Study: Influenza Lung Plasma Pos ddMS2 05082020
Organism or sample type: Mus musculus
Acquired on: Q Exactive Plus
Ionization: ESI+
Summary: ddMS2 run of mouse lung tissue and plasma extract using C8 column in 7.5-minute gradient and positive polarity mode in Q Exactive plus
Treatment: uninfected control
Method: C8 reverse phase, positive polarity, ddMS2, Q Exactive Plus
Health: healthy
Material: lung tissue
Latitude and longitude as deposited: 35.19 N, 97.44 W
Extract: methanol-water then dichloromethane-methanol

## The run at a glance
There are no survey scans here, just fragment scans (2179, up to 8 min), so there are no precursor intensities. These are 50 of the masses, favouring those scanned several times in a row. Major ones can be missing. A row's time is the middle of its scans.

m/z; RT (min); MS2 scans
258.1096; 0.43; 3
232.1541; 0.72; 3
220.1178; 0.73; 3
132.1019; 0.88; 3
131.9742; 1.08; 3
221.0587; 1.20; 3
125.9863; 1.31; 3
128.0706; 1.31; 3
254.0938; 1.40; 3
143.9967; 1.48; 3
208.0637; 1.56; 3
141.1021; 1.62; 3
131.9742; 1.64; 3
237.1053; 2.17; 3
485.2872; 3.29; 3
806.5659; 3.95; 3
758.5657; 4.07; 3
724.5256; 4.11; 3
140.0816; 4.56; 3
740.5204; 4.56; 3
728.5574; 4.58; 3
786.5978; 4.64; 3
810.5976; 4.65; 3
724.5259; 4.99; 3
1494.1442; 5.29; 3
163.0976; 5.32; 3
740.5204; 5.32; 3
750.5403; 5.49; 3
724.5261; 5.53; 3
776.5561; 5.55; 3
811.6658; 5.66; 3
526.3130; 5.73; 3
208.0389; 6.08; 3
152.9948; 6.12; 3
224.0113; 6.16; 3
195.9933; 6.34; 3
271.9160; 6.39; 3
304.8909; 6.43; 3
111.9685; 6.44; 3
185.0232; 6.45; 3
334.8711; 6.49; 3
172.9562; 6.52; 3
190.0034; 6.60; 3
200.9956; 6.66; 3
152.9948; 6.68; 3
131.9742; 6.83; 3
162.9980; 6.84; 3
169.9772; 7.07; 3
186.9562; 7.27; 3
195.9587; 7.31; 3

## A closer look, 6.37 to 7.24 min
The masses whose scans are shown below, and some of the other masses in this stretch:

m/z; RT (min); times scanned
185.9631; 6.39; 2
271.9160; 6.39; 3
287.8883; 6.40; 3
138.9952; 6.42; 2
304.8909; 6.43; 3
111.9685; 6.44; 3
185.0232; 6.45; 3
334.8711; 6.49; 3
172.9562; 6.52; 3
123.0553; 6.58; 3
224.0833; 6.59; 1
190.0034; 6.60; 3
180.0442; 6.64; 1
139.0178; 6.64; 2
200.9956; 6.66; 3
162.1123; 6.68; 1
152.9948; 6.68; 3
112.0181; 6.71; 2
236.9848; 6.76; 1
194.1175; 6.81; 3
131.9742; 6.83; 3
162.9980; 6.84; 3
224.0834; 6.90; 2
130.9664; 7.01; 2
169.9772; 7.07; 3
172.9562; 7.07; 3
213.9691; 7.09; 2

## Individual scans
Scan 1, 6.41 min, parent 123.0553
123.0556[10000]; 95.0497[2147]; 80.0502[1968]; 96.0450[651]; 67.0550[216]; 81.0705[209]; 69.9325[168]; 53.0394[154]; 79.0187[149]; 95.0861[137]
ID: The ion is C6H7N2O+. Class: Pyridines and derivatives.
Annotated peaks: 53.0394 C4H5+ (loss of C2H2N2O); 67.0550 C5H7+ (loss of CN2O); 79.0187 C5H3O+ (loss of CH4N2); 80.0502 C5H6N+ (loss of HNCO); 96.0450 C5H6NO+ (loss of HCN); 123.0556 C6H7N2O+ precursor

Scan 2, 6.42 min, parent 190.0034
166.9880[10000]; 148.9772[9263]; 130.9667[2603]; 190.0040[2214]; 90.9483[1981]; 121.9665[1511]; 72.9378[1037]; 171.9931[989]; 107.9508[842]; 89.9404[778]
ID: Likely inorganic or metal-containing ion.

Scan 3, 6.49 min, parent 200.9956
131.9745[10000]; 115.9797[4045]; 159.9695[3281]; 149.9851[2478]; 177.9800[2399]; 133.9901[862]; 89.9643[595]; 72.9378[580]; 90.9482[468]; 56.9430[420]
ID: Likely inorganic or metal-containing ion.

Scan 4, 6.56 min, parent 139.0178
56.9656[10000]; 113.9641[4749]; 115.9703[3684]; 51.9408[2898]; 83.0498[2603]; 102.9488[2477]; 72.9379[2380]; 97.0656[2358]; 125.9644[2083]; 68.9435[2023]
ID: Likely inorganic or metal-containing ion. A better scan would help confirm this.

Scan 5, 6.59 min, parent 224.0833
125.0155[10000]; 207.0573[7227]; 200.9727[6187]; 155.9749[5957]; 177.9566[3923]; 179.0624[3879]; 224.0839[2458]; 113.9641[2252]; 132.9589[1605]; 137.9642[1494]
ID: The ion is C12H15ClNO+. Some main peaks are unassigned, so the spectrum may be mixed.

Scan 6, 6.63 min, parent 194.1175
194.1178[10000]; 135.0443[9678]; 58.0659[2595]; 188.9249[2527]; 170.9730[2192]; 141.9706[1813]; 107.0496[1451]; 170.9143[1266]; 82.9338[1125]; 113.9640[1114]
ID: The ion is C11H16NO2+. A better scan would help confirm this.
Annotated peaks: 58.0659 C3H8N+ (loss of C8H8O2); 107.0496 C7H7O+ (loss of C4H9NO); 135.0443 C8H7O2+ (loss of C3H9N); 194.1178 C11H16NO2+ precursor

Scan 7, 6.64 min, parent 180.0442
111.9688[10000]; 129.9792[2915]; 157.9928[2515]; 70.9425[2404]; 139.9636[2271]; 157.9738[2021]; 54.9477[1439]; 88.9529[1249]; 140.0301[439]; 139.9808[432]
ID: Probably not a sample metabolite as such: calcium adduct ion, CaC6H10N3O+. A better scan would help confirm this.

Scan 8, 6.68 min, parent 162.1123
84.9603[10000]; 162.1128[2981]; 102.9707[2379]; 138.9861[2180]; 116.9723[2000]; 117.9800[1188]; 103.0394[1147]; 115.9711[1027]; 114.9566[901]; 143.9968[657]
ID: Best ion formula, uncertain: C7H16NO3+. The call may need more than this one scan. Some main peaks are unassigned, so the spectrum may be mixed.

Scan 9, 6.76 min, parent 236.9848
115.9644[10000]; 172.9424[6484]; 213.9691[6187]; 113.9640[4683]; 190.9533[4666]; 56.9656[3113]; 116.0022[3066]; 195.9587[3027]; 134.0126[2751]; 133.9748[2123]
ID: Likely inorganic or metal-containing ion.

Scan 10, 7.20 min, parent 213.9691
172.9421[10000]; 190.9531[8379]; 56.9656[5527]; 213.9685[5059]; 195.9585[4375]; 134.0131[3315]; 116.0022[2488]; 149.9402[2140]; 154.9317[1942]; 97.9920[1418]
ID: Likely inorganic or metal-containing ion.

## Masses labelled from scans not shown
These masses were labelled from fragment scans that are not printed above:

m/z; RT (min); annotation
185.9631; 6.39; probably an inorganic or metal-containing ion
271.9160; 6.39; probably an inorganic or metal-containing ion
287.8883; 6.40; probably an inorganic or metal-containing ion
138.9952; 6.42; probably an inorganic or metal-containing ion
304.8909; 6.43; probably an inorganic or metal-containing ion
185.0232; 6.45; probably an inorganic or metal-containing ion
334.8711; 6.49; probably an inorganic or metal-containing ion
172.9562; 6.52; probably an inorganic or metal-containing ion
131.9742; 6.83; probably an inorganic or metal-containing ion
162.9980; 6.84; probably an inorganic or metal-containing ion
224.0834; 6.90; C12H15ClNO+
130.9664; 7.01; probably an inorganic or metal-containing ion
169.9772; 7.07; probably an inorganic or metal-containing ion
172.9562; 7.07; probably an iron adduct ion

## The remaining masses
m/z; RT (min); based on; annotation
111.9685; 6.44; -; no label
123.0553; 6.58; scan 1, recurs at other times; C6H7N2O+ (perhaps background, or a peak's tail)
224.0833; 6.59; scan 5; probably C12H15ClNO+ (the spectrum may be mixed)
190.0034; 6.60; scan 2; probably an inorganic or metal-containing ion
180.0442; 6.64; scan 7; probably a calcium adduct ion
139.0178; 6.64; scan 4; probably an inorganic or metal-containing ion
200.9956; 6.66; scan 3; probably an inorganic or metal-containing ion
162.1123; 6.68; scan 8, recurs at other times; tentatively C7H16NO3+ (the spectrum may be mixed) (perhaps background, or a peak's tail)
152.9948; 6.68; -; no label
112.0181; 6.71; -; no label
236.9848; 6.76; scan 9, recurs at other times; probably an inorganic or metal-containing ion (perhaps background, or a peak's tail)
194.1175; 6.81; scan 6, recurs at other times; probably C11H16NO2+ (perhaps background, or a peak's tail)
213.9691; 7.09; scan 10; probably an inorganic or metal-containing ion